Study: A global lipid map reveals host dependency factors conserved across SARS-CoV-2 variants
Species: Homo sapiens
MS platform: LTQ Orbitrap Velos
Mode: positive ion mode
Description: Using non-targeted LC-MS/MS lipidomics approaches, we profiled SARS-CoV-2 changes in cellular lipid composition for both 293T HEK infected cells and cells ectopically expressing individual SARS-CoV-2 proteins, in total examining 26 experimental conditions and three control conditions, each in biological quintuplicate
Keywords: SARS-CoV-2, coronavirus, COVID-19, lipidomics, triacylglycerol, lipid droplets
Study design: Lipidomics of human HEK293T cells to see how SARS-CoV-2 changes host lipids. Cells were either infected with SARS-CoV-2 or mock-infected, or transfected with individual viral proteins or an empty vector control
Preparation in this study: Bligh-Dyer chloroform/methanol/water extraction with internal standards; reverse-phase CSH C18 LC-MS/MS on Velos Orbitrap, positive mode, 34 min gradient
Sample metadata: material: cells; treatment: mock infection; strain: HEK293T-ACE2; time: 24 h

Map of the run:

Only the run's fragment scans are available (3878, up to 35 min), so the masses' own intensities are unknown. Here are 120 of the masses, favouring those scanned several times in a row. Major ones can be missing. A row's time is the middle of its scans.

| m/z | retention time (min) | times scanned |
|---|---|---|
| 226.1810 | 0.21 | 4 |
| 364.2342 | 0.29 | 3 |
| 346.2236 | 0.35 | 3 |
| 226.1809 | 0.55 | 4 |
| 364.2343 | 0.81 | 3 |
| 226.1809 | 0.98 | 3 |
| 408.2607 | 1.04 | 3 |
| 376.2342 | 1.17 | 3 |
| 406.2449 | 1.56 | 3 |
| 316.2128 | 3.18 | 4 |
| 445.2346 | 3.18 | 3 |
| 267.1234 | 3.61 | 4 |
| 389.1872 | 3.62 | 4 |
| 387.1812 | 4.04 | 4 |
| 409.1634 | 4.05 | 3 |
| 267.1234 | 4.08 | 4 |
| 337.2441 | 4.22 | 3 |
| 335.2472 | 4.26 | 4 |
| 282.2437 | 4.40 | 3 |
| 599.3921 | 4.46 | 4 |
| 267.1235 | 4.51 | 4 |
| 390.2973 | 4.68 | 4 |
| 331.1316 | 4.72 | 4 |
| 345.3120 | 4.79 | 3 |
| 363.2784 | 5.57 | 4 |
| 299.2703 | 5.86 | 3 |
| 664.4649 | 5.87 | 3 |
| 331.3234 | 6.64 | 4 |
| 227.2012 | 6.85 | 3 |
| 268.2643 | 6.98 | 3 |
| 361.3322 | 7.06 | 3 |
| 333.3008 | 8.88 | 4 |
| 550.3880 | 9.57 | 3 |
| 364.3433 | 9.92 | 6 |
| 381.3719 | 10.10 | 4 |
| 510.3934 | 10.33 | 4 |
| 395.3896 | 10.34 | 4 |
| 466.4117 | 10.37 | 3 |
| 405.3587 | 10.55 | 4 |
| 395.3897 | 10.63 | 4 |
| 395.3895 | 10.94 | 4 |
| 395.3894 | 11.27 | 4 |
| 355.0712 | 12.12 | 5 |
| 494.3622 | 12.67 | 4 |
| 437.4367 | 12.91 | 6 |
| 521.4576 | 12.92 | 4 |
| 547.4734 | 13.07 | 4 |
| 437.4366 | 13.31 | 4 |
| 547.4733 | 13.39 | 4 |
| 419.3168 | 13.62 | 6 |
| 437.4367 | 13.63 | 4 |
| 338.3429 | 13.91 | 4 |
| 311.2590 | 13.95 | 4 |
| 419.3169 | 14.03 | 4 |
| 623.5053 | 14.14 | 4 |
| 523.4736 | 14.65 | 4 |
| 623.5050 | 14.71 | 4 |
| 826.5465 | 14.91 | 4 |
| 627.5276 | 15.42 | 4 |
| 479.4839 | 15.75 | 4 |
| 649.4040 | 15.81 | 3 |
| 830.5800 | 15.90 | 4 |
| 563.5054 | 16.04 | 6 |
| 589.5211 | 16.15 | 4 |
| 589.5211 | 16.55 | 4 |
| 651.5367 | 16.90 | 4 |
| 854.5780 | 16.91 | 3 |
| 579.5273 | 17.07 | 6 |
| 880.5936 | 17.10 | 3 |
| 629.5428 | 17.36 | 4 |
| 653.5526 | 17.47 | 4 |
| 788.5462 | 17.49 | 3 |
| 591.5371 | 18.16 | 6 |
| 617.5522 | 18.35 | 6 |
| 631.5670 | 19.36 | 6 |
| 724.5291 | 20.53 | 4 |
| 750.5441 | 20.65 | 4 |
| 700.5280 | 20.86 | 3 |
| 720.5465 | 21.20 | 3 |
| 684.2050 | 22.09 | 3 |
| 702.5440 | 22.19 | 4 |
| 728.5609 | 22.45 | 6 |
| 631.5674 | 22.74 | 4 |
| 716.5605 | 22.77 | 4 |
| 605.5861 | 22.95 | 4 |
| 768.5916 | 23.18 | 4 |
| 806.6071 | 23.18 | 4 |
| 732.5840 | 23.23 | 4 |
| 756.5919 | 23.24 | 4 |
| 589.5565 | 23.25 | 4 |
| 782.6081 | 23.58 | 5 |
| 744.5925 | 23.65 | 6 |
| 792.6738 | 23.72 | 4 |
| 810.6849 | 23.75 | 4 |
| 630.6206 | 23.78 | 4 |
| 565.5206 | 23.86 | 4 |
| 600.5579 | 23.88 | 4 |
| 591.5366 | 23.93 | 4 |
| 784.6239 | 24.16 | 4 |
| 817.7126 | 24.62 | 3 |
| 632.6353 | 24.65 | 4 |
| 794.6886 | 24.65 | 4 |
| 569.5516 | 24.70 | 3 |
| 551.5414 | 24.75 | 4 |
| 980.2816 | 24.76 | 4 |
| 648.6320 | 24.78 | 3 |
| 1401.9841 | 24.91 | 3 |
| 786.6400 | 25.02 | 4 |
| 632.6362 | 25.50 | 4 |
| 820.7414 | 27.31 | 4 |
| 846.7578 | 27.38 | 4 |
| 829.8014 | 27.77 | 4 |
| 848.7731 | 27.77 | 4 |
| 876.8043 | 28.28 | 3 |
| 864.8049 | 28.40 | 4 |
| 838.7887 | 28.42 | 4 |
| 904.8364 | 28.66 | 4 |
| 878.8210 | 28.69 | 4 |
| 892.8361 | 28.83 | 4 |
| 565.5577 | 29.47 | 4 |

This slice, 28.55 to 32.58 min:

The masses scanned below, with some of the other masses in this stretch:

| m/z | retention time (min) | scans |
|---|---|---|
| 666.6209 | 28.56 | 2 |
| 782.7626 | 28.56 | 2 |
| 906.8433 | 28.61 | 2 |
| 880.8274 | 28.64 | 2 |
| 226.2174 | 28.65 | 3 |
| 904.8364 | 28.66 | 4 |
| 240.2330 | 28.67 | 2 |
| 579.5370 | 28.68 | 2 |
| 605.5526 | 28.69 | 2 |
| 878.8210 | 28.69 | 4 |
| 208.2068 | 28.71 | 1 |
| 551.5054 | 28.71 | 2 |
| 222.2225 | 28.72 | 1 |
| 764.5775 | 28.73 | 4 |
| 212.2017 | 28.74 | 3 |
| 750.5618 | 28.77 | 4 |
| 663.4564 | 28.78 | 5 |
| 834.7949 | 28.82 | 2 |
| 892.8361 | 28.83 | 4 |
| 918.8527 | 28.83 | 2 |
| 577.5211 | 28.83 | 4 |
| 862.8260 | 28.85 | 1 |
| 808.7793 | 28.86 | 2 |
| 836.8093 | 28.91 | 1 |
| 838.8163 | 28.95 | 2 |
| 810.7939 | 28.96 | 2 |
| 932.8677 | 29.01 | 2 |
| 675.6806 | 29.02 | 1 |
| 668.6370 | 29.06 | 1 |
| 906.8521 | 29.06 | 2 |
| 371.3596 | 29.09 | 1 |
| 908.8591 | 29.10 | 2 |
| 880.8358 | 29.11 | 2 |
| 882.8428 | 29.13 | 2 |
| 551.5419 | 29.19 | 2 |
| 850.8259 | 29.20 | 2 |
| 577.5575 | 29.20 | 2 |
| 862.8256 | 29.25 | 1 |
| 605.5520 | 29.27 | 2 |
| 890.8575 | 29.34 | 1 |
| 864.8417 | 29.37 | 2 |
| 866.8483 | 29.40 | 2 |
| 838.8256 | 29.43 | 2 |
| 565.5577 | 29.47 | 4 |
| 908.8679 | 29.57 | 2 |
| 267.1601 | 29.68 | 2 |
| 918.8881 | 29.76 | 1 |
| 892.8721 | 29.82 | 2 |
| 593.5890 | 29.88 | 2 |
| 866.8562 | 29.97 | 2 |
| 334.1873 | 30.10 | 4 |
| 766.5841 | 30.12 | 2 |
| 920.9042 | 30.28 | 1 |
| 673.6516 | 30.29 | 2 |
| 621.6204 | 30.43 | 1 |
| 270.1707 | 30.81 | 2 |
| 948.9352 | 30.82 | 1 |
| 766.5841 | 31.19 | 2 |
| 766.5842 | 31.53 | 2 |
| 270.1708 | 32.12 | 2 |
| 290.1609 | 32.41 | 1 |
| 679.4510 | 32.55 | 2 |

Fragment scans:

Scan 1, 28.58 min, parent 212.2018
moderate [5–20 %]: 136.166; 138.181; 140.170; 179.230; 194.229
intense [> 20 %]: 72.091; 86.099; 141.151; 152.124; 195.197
Ion formula probably C13H26NO+. Some main peaks are unassigned, so the spectrum may be mixed.

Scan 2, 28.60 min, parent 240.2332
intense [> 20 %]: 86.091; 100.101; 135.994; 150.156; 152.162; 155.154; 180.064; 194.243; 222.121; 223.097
Ion formula probably C15H30NO+. A better scan would help confirm this. Some main peaks are unassigned, so the spectrum may be mixed.

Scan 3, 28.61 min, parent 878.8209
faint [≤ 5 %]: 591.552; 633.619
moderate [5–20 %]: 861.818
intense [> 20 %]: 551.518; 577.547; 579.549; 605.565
Ion formula probably C55H108NO6+.

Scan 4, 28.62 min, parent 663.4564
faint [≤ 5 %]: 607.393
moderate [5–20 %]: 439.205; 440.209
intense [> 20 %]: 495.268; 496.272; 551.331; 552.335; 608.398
Likely Tris(2,4-di-tert-butylphenyl)phosphate, CC(C)(C)c1ccc(OP(=O)(Oc2ccc(C(C)(C)C)cc2C(C)(C)C)Oc2ccc(C(C)(C)C)cc2C(C)(C)C)c(C(C)(C)C)c1 (C42H63O4P, [M+H]+).

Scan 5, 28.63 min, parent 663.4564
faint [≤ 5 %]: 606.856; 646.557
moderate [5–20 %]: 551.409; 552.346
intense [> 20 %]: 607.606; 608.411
Composition C42H64O4P+; not identified further. A better scan would help confirm this.

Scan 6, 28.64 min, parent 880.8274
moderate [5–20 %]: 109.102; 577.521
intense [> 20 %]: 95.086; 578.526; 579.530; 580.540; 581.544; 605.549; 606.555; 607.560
Ion formula probably C55H108NO6+. The selected precursor is its M+2 isotope peak.

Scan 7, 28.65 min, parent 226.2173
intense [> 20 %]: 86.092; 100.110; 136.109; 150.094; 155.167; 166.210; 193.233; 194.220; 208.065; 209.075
Ion formula probably C14H28NO+. Some main peaks are unassigned, so the spectrum may be mixed.

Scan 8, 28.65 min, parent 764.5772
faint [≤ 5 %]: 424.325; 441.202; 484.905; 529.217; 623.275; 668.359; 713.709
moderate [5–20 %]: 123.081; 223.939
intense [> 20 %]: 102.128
Small ions: 123.081 C8H11O+, 102.128 C6H16N+.

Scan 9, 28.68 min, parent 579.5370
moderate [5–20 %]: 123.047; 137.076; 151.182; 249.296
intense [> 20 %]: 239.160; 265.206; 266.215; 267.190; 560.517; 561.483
Composition C37H71O4+; not identified further. A better scan would help confirm this. Some main peaks are unassigned, so the spectrum may be mixed.

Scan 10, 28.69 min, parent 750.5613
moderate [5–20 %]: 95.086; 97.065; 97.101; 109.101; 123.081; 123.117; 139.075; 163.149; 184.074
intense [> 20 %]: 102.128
Small ions: 163.149 C12H19+, 123.117 C9H15+, 109.101 C8H13+, 102.128 C6H16N+, 97.101 C7H13+, 95.086 C7H11+.

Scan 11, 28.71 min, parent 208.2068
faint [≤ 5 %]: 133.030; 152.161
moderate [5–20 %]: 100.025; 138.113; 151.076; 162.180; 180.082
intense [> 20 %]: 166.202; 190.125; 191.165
Ion formula probably C14H26N+. Some main peaks are unassigned, so the spectrum may be mixed.

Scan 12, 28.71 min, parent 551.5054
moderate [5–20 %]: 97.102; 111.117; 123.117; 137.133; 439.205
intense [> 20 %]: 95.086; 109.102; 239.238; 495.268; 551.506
Composition C35H67O4+; not identified further. Likely class: Glycerolipids.
Peak assignments:
551.506: C35H67O4+ precursor
239.238: C16H31O+
137.133: C10H17+
123.117: C9H15+
111.117: C8H15+
109.102: C8H13+
97.102: C7H13+
95.086: C7H11+

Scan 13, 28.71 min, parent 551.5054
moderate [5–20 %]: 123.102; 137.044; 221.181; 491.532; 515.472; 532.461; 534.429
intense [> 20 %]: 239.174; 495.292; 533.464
Composition C35H67O4+; not identified further. A better scan would help confirm this. Some main peaks are unassigned, so the spectrum may be mixed.

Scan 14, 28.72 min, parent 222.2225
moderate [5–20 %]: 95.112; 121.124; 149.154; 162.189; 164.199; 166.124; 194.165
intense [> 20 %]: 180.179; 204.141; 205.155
Ion formula probably C15H28N+. Some main peaks are unassigned, so the spectrum may be mixed.

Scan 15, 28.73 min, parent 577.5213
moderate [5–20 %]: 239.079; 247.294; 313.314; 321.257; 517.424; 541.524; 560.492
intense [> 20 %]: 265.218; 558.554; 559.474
Ion formula probably C37H69O4+. A better scan would help confirm this. Some main peaks are unassigned, so the spectrum may be mixed.

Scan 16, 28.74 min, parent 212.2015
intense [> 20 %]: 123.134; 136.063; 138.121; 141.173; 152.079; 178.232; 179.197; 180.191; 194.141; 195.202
Ion formula probably C13H26NO+. A better scan would help confirm this. Some main peaks are unassigned, so the spectrum may be mixed.

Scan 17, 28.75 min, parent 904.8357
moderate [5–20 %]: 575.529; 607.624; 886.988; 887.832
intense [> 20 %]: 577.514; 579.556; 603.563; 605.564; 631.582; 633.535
Composition C57H110NO6+; not identified further. A better scan would help confirm this.

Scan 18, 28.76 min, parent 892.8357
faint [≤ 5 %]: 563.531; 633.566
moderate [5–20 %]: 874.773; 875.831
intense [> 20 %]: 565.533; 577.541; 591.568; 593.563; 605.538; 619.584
Ion formula probably C56H110NO6+.

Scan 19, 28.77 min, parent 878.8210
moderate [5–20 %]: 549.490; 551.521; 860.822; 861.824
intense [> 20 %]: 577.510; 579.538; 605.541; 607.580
Ion formula probably C55H108NO6+. A better scan would help confirm this.
Peak assignments:
605.541: C38H71NO4+•
579.538: C37H71O4+
577.510: C36H67NO4+•
549.490: C35H65O4+

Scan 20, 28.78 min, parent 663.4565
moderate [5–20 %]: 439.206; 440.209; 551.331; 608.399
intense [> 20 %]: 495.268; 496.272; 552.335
Likely Tris(2,4-di-tert-butylphenyl)phosphate, CC(C)(C)c1ccc(OP(=O)(Oc2ccc(C(C)(C)C)cc2C(C)(C)C)Oc2ccc(C(C)(C)C)cc2C(C)(C)C)c(C(C)(C)C)c1 (C42H63O4P, [M+H]+).

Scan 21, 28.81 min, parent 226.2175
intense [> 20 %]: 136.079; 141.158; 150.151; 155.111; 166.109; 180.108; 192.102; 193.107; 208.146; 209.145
Ion formula probably C14H28NO+. A better scan would help confirm this. Some main peaks are unassigned, so the spectrum may be mixed.

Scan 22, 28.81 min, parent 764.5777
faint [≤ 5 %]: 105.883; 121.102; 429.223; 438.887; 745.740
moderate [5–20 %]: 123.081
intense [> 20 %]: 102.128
Small ions: 123.081 C8H11O+, 102.128 C6H16N+.

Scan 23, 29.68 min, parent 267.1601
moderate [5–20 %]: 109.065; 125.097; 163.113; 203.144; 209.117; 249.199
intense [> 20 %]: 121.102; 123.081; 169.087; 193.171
Likely formula C15H22O4 ([M+H]+, ion C15H23O4+).
Peak assignments:
209.117: C12H17O3+ loss of C3H6O
203.144: C14H19O+ loss of CH2O2 + H2O
169.087: C9H13O3+ loss of C6H10O
163.113: C11H15O+
125.097: C8H13O+
123.081: C8H11O+
121.102: C9H13+
109.065: C7H9O+

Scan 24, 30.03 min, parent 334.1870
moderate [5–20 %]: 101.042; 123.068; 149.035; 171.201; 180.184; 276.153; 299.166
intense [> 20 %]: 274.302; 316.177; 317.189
Ion formula probably C15H28NO7+. Some main peaks are unassigned, so the spectrum may be mixed.

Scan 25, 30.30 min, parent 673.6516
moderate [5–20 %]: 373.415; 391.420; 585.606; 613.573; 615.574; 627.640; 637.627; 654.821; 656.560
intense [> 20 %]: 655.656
Likely inorganic or metal-containing ion.

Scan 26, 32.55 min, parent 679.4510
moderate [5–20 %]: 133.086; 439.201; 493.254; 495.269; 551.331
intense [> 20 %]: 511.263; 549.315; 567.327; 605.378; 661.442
Ranked ion formulas (unconfirmed): C32H63N4O11+ 0.11. Neutral losses: H2O to 661.442. Small ions: 133.086 C6H13O3+.

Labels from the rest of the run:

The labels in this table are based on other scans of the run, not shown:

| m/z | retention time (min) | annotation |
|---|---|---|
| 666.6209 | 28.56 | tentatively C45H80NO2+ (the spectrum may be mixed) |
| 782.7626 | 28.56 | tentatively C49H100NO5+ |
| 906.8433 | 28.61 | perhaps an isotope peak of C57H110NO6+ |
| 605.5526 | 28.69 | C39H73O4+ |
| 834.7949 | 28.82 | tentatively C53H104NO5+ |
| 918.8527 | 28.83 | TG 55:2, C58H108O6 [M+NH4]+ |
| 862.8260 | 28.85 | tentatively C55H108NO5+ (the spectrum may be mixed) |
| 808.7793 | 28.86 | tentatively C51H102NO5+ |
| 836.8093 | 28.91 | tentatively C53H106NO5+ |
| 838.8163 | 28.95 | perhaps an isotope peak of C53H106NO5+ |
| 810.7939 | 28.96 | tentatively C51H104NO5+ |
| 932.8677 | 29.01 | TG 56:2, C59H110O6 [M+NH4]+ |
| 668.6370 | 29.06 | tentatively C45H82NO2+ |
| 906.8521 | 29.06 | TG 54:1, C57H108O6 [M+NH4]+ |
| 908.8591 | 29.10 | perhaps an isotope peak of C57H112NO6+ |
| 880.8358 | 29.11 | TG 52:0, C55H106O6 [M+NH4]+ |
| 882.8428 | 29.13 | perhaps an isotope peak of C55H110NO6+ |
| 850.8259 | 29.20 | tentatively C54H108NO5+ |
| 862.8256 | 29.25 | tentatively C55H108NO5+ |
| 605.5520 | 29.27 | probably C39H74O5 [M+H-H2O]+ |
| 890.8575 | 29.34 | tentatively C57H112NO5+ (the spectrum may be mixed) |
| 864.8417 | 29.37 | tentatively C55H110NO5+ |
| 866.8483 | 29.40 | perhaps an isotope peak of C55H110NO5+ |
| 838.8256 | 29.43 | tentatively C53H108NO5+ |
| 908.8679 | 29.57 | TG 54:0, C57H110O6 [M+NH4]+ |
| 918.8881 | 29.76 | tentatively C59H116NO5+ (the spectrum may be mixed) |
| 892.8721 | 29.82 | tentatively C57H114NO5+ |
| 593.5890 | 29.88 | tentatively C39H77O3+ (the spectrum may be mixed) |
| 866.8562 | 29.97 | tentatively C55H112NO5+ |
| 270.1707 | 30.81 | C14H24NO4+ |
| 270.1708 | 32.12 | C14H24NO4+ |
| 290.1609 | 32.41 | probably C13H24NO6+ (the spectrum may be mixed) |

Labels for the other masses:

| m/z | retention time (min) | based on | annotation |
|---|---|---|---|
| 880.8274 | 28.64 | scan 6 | perhaps an isotope peak of C55H108NO6+ |
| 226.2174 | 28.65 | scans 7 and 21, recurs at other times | tentatively C14H28NO+ (the spectrum may be mixed) (perhaps background, or a peak's tail) |
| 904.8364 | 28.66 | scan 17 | probably C57H110NO6+ |
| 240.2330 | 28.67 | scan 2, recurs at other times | tentatively C15H30NO+ (the spectrum may be mixed) (perhaps background, or a peak's tail) |
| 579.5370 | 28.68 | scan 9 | probably C37H71O4+ (the spectrum may be mixed) |
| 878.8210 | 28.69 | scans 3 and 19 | tentatively C55H108NO6+ |
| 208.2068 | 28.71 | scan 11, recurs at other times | tentatively C14H26N+ (the spectrum may be mixed) (perhaps background, or a peak's tail) |
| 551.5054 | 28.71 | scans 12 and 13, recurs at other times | C35H67O4+ (perhaps background, or a peak's tail) |
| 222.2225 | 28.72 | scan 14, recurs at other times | tentatively C15H28N+ (the spectrum may be mixed) (perhaps background, or a peak's tail) |
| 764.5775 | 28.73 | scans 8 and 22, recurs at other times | not assigned (perhaps background, or a peak's tail) |
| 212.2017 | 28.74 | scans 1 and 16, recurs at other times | tentatively C13H26NO+ (the spectrum may be mixed) (perhaps background, or a peak's tail) |
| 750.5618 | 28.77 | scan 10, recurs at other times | not assigned (perhaps background, or a peak's tail) |
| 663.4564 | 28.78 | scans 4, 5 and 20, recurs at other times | likely Tris(2,4-di-tert-butylphenyl)phosphate, C42H63O4P [M+H]+, usually a lab contaminant (perhaps background, or a peak's tail) |
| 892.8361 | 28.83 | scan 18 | tentatively C56H110NO6+ |
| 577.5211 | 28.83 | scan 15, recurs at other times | tentatively C37H69O4+ (the spectrum may be mixed) (perhaps background, or a peak's tail) |
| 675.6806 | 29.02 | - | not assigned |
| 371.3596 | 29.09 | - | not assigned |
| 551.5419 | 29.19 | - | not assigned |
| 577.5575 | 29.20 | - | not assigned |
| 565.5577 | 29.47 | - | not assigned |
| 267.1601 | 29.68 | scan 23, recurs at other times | probably C15H22O4 [M+H]+ (perhaps background, or a peak's tail) |
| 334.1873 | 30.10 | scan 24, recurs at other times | tentatively C15H28NO7+ (the spectrum may be mixed) (perhaps background, or a peak's tail) |
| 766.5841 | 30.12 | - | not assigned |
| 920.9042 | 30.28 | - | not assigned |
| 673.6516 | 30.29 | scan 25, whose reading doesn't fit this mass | not assigned |
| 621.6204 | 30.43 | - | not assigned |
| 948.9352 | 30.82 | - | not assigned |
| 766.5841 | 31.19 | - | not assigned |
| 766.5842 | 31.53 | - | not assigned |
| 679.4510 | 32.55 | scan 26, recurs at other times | not assigned (perhaps background, or a peak's tail) |